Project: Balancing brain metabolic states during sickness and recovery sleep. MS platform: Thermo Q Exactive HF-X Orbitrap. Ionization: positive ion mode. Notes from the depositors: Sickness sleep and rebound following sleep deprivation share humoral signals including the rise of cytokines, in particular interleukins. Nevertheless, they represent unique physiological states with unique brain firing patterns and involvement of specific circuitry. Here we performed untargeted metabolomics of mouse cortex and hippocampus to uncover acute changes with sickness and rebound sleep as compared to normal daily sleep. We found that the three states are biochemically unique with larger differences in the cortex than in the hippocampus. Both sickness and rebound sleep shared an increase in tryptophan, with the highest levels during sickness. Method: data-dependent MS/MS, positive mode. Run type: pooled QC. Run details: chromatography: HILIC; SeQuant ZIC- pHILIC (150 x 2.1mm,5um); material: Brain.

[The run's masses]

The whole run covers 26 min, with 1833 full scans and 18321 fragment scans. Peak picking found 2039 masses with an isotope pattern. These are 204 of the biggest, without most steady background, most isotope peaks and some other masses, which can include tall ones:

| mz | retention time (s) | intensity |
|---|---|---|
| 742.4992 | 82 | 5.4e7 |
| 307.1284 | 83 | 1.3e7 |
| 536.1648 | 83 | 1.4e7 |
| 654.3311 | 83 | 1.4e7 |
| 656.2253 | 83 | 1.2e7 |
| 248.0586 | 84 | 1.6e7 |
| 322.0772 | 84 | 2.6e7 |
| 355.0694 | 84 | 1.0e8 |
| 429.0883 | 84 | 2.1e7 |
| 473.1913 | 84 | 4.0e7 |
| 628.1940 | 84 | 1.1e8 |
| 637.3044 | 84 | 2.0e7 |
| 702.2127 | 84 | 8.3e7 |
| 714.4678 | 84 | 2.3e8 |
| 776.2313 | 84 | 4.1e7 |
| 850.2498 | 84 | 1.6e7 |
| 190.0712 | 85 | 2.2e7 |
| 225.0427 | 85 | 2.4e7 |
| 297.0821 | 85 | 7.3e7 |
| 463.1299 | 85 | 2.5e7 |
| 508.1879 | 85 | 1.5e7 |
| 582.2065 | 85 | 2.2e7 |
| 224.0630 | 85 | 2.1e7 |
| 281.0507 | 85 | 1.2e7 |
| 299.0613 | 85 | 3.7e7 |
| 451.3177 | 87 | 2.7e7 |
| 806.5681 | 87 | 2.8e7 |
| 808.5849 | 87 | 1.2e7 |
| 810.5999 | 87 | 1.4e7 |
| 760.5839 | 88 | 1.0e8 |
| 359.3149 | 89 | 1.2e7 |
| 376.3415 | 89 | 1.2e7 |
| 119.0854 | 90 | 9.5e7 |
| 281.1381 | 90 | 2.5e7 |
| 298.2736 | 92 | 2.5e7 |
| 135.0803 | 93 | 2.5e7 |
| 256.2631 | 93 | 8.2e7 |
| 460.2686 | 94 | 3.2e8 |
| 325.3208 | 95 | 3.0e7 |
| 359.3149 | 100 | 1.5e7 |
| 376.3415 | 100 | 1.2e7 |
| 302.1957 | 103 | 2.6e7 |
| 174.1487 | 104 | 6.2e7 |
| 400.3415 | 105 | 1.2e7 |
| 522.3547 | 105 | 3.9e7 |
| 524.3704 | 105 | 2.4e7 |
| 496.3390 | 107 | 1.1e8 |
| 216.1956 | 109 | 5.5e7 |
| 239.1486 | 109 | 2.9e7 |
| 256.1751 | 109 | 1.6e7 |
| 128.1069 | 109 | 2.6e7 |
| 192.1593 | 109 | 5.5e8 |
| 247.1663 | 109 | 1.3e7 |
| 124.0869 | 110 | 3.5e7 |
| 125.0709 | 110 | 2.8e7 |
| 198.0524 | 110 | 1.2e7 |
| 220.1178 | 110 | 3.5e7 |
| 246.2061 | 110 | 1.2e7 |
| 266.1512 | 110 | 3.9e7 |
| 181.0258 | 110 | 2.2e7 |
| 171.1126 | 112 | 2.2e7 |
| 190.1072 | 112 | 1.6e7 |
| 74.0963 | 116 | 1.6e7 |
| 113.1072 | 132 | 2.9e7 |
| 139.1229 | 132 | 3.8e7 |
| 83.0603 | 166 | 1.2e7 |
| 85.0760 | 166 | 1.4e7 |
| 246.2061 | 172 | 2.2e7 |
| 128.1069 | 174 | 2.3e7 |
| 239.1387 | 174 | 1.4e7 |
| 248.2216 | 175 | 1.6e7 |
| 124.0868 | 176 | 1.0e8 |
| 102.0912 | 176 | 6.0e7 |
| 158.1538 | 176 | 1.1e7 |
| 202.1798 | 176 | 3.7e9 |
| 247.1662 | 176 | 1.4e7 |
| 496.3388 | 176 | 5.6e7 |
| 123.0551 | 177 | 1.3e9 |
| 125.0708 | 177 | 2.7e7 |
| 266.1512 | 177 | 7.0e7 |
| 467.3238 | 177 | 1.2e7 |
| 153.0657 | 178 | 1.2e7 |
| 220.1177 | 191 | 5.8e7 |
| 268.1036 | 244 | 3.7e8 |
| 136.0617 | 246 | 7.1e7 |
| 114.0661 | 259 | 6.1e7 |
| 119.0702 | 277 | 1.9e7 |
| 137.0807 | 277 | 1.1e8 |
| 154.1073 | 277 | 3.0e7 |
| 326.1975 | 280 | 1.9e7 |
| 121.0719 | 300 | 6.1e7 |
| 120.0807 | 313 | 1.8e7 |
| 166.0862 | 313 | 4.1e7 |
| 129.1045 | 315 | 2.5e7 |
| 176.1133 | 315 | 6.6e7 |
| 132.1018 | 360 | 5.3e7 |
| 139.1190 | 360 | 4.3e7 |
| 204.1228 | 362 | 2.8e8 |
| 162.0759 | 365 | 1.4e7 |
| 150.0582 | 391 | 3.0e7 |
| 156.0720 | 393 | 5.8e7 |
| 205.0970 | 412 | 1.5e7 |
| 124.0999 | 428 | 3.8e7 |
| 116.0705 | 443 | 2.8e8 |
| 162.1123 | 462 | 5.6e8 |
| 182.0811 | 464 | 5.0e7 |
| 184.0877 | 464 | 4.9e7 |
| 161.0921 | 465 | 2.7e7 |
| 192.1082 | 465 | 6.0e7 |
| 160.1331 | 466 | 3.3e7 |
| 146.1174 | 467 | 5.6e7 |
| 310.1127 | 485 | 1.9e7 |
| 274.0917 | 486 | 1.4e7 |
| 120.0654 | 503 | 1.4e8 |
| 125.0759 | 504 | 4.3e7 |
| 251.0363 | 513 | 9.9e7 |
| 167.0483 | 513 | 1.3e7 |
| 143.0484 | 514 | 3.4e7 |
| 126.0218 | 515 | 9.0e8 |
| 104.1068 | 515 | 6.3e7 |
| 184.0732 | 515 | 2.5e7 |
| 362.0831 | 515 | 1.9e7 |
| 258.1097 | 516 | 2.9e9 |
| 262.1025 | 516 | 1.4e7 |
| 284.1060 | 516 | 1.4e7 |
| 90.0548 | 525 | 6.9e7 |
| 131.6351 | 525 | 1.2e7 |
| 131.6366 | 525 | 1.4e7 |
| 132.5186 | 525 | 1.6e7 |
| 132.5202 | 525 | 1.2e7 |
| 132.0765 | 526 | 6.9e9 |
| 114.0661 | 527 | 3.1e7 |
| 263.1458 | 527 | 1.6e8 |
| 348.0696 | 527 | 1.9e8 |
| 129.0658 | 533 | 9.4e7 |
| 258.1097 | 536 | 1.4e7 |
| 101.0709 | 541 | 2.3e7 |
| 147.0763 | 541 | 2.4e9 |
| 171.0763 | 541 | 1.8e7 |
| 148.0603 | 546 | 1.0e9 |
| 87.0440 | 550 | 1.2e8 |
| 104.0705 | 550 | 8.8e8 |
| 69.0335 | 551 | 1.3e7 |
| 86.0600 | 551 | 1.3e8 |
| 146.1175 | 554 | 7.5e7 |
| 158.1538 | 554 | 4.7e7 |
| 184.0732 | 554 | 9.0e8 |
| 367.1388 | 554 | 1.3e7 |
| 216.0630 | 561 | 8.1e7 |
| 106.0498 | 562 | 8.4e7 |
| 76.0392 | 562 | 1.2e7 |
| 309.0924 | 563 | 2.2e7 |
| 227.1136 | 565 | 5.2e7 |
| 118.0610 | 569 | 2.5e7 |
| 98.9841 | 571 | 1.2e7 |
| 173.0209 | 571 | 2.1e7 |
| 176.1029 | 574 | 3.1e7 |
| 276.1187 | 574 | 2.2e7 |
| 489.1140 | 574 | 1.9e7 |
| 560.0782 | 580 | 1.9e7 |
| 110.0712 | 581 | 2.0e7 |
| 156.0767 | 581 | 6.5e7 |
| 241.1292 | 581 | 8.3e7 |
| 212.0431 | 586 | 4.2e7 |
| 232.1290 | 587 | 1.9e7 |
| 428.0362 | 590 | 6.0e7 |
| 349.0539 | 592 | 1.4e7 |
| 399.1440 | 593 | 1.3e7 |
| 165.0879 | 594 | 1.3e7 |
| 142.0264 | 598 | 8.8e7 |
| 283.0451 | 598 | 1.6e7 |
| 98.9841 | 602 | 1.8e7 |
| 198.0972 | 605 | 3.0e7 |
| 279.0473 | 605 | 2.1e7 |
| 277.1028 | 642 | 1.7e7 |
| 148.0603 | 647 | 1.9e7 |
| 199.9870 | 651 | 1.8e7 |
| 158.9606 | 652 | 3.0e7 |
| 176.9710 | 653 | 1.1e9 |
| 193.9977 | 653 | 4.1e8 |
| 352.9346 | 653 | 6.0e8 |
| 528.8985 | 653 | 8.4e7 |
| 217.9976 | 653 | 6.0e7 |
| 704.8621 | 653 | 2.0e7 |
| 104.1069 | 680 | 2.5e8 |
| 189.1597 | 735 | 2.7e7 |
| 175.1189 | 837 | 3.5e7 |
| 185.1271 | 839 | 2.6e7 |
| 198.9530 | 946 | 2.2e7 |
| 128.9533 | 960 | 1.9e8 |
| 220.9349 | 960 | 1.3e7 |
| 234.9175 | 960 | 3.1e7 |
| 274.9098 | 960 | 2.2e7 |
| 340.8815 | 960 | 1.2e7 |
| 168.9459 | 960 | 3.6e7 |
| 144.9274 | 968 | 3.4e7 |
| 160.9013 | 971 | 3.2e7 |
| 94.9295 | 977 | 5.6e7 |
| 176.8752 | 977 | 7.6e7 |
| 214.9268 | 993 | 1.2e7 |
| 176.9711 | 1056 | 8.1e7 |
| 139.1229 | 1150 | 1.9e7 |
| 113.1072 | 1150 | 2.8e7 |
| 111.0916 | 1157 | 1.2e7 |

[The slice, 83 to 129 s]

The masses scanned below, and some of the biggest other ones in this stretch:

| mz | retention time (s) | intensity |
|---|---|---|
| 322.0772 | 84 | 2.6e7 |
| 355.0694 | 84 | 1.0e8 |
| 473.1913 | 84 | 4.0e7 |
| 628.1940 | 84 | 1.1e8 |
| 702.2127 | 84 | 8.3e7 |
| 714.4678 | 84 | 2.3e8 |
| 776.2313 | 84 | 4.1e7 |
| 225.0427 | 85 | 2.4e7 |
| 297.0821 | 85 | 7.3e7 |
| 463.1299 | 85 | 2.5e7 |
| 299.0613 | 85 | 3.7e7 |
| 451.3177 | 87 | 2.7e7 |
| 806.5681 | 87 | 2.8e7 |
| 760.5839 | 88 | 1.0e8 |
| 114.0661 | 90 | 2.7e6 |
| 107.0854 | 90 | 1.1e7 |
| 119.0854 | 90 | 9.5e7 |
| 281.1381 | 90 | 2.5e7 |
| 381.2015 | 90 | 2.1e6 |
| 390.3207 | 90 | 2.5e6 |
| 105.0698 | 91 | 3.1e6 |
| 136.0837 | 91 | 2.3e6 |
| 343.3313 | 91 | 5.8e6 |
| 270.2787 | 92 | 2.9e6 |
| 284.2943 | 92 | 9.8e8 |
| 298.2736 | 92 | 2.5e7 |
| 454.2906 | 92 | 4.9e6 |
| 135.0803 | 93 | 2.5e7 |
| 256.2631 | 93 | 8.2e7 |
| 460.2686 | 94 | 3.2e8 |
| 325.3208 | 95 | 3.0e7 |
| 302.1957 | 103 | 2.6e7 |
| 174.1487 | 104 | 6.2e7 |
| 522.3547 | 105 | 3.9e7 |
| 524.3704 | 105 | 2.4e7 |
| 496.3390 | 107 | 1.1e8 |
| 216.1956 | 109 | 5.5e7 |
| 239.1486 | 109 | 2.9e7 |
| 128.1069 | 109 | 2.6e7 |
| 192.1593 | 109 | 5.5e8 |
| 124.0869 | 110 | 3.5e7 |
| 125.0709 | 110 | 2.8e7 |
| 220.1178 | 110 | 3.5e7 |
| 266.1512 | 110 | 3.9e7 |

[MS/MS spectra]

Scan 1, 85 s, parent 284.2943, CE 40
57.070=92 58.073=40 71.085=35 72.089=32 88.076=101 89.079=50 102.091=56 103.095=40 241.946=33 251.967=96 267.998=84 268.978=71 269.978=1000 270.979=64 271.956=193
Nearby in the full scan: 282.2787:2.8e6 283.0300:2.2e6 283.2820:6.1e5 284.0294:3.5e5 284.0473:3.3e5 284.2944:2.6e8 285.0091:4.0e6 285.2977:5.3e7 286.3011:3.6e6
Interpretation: Tentative composition C18H38NO+. Some main peaks are unassigned, so the spectrum may be mixed.

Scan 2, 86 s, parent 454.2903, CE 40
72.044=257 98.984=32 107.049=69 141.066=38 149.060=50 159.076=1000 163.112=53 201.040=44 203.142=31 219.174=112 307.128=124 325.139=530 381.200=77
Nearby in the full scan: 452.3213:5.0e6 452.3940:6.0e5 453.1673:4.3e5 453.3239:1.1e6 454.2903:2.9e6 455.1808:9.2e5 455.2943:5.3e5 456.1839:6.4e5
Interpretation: Likely formula C23H36N2O6 ([M+NH4]+, ion C23H40N3O6+).
Chance of each structure for C23H36N2O6 [M+NH4]+: CC(C)(C)c1cc(CCC(=O)OCCNC(=O)C(=O)NCCO)cc(C(C)(C)C)c1O (in silico), p=0.23; other, p=0.77
Assigned peaks: m/z 325.139 C15H21N2O6+; m/z 219.174 C15H23O+; m/z 201.040 C8H9O6+; m/z 163.112 C11H15O+; m/z 159.076 C6H11N2O3+; m/z 149.060 C9H9O2+; m/z 107.049 C7H7O+; m/z 72.044 C3H6NO+

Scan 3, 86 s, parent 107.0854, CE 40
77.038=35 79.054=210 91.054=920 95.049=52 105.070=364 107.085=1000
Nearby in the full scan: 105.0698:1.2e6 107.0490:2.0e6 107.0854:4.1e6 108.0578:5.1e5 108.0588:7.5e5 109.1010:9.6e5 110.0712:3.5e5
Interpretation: Composition C8H11+; not identified further.
Assigned peaks: m/z 107.085 C8H11+ (precursor); m/z 91.054 C7H7+ loss of CH4; m/z 79.054 C6H7+ loss of C2H4

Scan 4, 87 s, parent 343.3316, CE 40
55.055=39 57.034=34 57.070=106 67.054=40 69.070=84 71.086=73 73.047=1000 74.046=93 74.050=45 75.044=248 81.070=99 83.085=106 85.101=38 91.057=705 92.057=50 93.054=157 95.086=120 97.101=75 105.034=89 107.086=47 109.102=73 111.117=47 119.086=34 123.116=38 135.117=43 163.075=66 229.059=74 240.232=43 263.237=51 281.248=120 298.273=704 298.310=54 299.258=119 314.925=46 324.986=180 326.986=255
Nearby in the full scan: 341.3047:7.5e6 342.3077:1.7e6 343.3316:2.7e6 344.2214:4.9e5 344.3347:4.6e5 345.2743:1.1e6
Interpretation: Tentative composition C20H43N2O2+. This spectrum alone may not be enough to confirm it. Some main peaks are unassigned, so the spectrum may be mixed.

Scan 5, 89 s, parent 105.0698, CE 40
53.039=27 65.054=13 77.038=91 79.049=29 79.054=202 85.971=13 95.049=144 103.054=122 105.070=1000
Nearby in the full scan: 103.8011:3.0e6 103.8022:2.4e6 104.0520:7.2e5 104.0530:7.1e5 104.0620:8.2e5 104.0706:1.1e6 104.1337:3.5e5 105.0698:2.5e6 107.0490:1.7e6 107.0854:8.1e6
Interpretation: Composition C8H9+; not identified further. Possibly formed in the source.
Assigned peaks: m/z 105.070 C8H9+ (precursor); m/z 79.054 C6H7+ loss of C2H2; m/z 77.038 C6H5+ loss of C2H4; m/z 53.039 C4H5+ loss of C4H4

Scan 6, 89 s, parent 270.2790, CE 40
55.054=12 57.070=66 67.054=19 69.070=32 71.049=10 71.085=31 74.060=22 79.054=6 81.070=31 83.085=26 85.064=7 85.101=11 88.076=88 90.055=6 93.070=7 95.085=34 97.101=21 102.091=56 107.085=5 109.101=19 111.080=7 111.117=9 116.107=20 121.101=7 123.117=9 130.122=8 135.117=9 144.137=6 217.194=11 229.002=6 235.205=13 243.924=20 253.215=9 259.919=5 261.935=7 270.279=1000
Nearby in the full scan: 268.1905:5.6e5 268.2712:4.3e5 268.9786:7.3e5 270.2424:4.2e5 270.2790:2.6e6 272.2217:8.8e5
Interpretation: Likely formula C17H35NO ([M+H]+, ion C17H36NO+).
Chance of each structure for C17H35NO [M+H]+: Heptadecanamide, CCCCCCCCCCCCCCCCC(N)=O, p=0.48; other, p=0.52
Assigned peaks: m/z 270.279 C17H36NO+ (precursor); m/z 144.137 C8H18NO+; m/z 135.117 C10H15+; m/z 130.122 C7H16NO+; m/z 123.117 C9H15+; m/z 121.101 C9H13+; m/z 116.107 C6H14NO+; m/z 111.117 C8H15+; m/z 111.080 C7H11O+; m/z 109.101 C8H13+; m/z 107.085 C8H11+; m/z 102.091 C5H12NO+; m/z 97.101 C7H13+; m/z 95.085 C7H11+; m/z 93.070 C7H9+; m/z 88.076 C4H10NO+; m/z 85.101 C6H13+; m/z 85.064 C5H9O+; m/z 83.085 C6H11+; m/z 81.070 C6H9+; m/z 79.054 C6H7+; m/z 74.060 C3H8NO+; m/z 71.085 C5H11+; m/z 71.049 C4H7O+; m/z 69.070 C5H9+; m/z 67.054 C5H7+; m/z 57.070 C4H9+; m/z 55.054 C4H7+

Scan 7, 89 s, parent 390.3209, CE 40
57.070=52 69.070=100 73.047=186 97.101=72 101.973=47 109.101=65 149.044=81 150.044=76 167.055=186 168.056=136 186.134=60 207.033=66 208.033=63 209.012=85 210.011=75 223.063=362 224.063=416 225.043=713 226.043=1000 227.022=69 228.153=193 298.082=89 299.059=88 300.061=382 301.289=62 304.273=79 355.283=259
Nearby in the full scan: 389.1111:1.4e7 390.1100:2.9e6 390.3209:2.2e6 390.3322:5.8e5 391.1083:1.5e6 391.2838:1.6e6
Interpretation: Composition C21H44NO5+; not identified further. This scan alone may not settle the call. Some main peaks are unassigned, so the spectrum may be mixed. The spectrum may be mixed.

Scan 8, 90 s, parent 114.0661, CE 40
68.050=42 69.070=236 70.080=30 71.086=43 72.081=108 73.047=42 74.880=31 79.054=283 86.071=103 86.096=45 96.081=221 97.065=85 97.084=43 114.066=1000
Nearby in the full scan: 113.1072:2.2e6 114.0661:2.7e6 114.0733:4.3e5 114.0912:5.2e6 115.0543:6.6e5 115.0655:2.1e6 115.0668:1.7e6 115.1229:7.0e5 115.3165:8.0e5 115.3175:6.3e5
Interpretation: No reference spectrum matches. Formula: undetermined. Neutral losses: CO to 86.071. Fragments with one fitting formula: 97.065 C6H9O+, 86.071 C3H8N3+, 69.070 C5H9+, 68.050 C4H6N+. The spectrum may be mixed.

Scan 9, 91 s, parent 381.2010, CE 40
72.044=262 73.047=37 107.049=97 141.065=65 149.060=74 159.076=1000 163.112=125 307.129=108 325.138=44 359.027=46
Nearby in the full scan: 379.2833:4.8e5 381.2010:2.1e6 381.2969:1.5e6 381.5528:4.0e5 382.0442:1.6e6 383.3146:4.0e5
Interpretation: Likely formula C19H28N2O6 ([M+H]+, ion C19H29N2O6+).
Assigned peaks: m/z 325.138 C15H21N2O6+ loss of C4H8; m/z 307.129 C15H19N2O5+ loss of C4H10O; m/z 163.112 C11H15O+; m/z 159.076 C6H11N2O3+; m/z 149.060 C9H9O2+; m/z 141.065 C6H9N2O2+; m/z 107.049 C7H7O+; m/z 72.044 C3H6NO+

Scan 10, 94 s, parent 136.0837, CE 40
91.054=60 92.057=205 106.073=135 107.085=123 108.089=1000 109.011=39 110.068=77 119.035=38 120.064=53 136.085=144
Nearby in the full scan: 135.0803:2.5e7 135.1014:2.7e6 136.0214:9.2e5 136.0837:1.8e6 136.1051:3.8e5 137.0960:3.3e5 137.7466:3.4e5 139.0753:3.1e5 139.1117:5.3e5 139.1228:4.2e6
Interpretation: Composition C9H11O+; not identified further. What was isolated is the M+1 isotope of that ion.

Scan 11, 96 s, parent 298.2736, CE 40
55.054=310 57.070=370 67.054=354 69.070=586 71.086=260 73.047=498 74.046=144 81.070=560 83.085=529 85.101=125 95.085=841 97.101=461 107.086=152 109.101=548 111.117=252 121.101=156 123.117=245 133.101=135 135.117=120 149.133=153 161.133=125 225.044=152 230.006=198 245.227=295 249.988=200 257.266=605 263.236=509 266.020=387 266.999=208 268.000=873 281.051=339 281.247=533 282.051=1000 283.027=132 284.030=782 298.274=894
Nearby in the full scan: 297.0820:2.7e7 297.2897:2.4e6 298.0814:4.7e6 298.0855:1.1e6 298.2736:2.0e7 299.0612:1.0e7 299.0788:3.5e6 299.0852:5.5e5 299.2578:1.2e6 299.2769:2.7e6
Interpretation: Tentative composition C18H36NO2+.
Assigned peaks: m/z 298.274 C18H36NO2+ (precursor); m/z 281.247 C18H33O2+ loss of NH3; m/z 263.236 C18H31O+ loss of H2O + NH3; m/z 245.227 C18H29+ loss of 2 H2O + NH3; m/z 161.133 C12H17+; m/z 149.133 C11H17+; m/z 135.117 C10H15+; m/z 133.101 C10H13+; m/z 123.117 C9H15+; m/z 121.101 C9H13+; m/z 111.117 C8H15+; m/z 109.101 C8H13+; m/z 107.086 C8H11+; m/z 97.101 C7H13+; m/z 95.085 C7H11+; m/z 85.101 C6H13+; m/z 83.085 C6H11+; m/z 81.070 C6H9+; m/z 71.086 C5H11+; m/z 69.070 C5H9+; m/z 67.054 C5H7+; m/z 57.070 C4H9+; m/z 55.054 C4H7+

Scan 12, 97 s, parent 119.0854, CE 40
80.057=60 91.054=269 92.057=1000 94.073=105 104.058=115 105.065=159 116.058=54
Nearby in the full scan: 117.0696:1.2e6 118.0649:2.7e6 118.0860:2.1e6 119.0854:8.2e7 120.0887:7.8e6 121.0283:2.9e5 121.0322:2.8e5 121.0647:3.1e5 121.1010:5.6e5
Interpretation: Composition C9H11+; not identified further. Possibly formed in the source. Some main peaks are unassigned, so the spectrum may be mixed.

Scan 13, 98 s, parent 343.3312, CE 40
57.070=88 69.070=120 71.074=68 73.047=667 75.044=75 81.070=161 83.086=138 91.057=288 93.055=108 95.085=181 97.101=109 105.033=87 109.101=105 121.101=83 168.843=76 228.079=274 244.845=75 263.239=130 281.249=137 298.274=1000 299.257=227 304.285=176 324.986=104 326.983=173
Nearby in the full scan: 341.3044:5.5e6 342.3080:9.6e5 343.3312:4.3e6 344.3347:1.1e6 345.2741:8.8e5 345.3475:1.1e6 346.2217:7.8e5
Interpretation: Tentative composition C20H43N2O2+. This scan alone may not settle the call.

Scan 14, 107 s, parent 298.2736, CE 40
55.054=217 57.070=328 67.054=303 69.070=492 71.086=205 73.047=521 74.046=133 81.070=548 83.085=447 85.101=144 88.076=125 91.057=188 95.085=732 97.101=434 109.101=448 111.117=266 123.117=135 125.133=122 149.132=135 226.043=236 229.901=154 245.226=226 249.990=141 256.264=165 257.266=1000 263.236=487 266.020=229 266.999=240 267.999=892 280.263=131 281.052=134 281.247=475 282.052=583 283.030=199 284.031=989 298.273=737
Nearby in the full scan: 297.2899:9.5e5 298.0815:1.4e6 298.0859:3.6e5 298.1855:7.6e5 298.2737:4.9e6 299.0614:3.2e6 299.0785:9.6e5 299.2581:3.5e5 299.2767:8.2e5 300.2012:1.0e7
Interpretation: Tentative composition C18H36NO2+.
Assigned peaks: m/z 298.273 C18H36NO2+ (precursor); m/z 281.247 C18H33O2+ loss of NH3; m/z 280.263 C18H34NO+ loss of H2O; m/z 263.236 C18H31O+ loss of H2O + NH3; m/z 256.264 C16H34NO+ loss of C2H2O; m/z 245.226 C18H29+ loss of 2 H2O + NH3; m/z 149.132 C11H17+; m/z 125.133 C9H17+; m/z 123.117 C9H15+; m/z 111.117 C8H15+; m/z 109.101 C8H13+; m/z 97.101 C7H13+; m/z 95.085 C7H11+; m/z 88.076 C4H10NO+; m/z 85.101 C6H13+; m/z 83.085 C6H11+; m/z 81.070 C6H9+; m/z 71.086 C5H11+; m/z 69.070 C5H9+; m/z 67.054 C5H7+; m/z 57.070 C4H9+; m/z 55.054 C4H7+

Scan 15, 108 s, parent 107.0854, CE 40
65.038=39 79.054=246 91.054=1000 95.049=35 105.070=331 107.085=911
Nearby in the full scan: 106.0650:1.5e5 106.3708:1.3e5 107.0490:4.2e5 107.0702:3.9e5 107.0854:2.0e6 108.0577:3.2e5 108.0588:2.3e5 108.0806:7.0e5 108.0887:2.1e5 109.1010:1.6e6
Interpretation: This mass peaks at the same time as that of scan 11, whose fragments include this mass, so it may be a piece broken off in the ion source. Without that clue: Composition C8H11+; not identified further.
Assigned peaks: m/z 107.085 C8H11+ (precursor); m/z 91.054 C7H7+ loss of CH4; m/z 79.054 C6H7+ loss of C2H4

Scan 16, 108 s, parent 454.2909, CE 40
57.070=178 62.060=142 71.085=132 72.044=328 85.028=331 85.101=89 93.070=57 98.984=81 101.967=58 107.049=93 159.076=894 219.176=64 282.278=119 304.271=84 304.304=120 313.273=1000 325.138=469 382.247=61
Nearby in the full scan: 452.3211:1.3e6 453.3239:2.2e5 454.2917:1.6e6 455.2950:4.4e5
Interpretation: Likely formula C23H36N2O6 ([M+NH4]+, ion C23H40N3O6+). This scan alone may not settle the call.
Chance of each structure for C23H36N2O6 [M+NH4]+: CC(C)(C)c1cc(CCC(=O)OCCNC(=O)C(=O)NCCO)cc(C(C)(C)C)c1O (in silico), p=0.18; other, p=0.82
Assigned peaks: m/z 382.247 C23H32N3O2+; m/z 313.273 C19H37O3+; m/z 282.278 C18H36NO+; m/z 159.076 C6H11N2O3+; m/z 107.049 C7H7O+; m/z 93.070 C7H9+; m/z 85.101 C6H13+; m/z 85.028 C4H5O2+; m/z 72.044 C3H6NO+; m/z 71.085 C5H11+; m/z 62.060 C2H8NO+; m/z 57.070 C4H9+

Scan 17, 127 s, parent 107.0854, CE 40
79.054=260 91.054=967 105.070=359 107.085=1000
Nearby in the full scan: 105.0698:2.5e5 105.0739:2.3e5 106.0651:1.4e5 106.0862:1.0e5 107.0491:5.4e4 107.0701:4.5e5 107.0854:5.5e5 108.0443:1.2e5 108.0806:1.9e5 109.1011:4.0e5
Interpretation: This mass peaks at the same time as that of scan 11, whose fragments include this mass, so it may be a piece broken off in the ion source. From this scan alone: Composition C8H11+; not identified further.
Chance of each structure for C8H12O [M+H-H2O]+: 2,5-dimethylcyclohexa-2,4-dien-1-ol, CC1=CC=C(C)C(O)C1, p=0.07; 1,5-dimethylcyclohexa-2,4-dien-1-ol, CC1=CC=CC(C)(O)C1, p=0.06; 1,4-dimethylcyclohexa-2,4-dien-1-ol, CC1=CCC(C)(O)C=C1, p=0.05; other, p=0.82
Assigned peaks: m/z 107.085 C8H11+ (precursor); m/z 91.054 C7H7+ loss of CH4; m/z 79.054 C6H7+ loss of C2H4

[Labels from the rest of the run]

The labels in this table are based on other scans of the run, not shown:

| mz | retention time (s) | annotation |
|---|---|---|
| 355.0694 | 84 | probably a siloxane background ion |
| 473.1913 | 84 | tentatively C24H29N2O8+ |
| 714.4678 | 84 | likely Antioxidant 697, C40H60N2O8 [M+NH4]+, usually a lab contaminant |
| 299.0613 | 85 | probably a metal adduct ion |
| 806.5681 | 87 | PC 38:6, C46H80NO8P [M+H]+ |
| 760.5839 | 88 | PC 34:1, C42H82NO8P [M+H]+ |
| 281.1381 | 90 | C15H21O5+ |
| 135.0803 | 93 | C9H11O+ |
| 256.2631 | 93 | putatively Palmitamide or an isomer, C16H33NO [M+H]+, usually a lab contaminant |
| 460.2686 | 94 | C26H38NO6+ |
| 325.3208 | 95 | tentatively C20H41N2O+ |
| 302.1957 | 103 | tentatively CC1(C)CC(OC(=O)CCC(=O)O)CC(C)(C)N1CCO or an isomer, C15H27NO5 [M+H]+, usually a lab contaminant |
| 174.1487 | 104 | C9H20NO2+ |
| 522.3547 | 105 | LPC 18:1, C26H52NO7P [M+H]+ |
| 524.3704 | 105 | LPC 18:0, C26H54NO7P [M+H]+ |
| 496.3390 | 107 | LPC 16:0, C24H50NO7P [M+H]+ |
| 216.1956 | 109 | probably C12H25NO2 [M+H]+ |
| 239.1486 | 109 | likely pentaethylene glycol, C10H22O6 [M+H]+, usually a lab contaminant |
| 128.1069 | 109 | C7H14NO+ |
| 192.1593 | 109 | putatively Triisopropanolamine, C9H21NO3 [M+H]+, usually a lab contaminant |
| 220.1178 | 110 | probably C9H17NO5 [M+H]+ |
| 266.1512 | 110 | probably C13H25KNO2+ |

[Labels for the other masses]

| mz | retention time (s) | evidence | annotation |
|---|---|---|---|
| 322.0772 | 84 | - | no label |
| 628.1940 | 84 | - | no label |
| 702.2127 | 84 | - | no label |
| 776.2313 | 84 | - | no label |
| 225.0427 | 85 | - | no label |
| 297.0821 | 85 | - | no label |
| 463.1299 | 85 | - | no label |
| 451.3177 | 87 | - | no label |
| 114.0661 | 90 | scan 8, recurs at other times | no label (perhaps background, or a peak's tail) |
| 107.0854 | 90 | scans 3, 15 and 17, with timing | C8H11+, probably an in-source fragment of the molecule that gives 298.2736 (tentatively C18H36NO2+) |
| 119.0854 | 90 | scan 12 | probably C9H11+ (the spectrum may be mixed) |
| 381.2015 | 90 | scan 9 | probably C19H28N2O6 [M+H]+ |
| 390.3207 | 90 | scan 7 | probably C21H44NO5+ (the spectrum may be mixed) |
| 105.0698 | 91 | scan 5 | probably C8H9+ |
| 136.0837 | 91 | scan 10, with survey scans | probably an isotope peak of 135.0803 |
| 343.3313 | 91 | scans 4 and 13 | tentatively C20H43N2O2+ (the spectrum may be mixed) |
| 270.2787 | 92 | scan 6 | probably C17H35NO [M+H]+ |
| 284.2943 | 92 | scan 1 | tentatively C18H38NO+ (the spectrum may be mixed) |
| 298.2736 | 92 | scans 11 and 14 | tentatively C18H36NO2+ |
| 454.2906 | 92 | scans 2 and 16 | probably C23H36N2O6 [M+NH4]+ |
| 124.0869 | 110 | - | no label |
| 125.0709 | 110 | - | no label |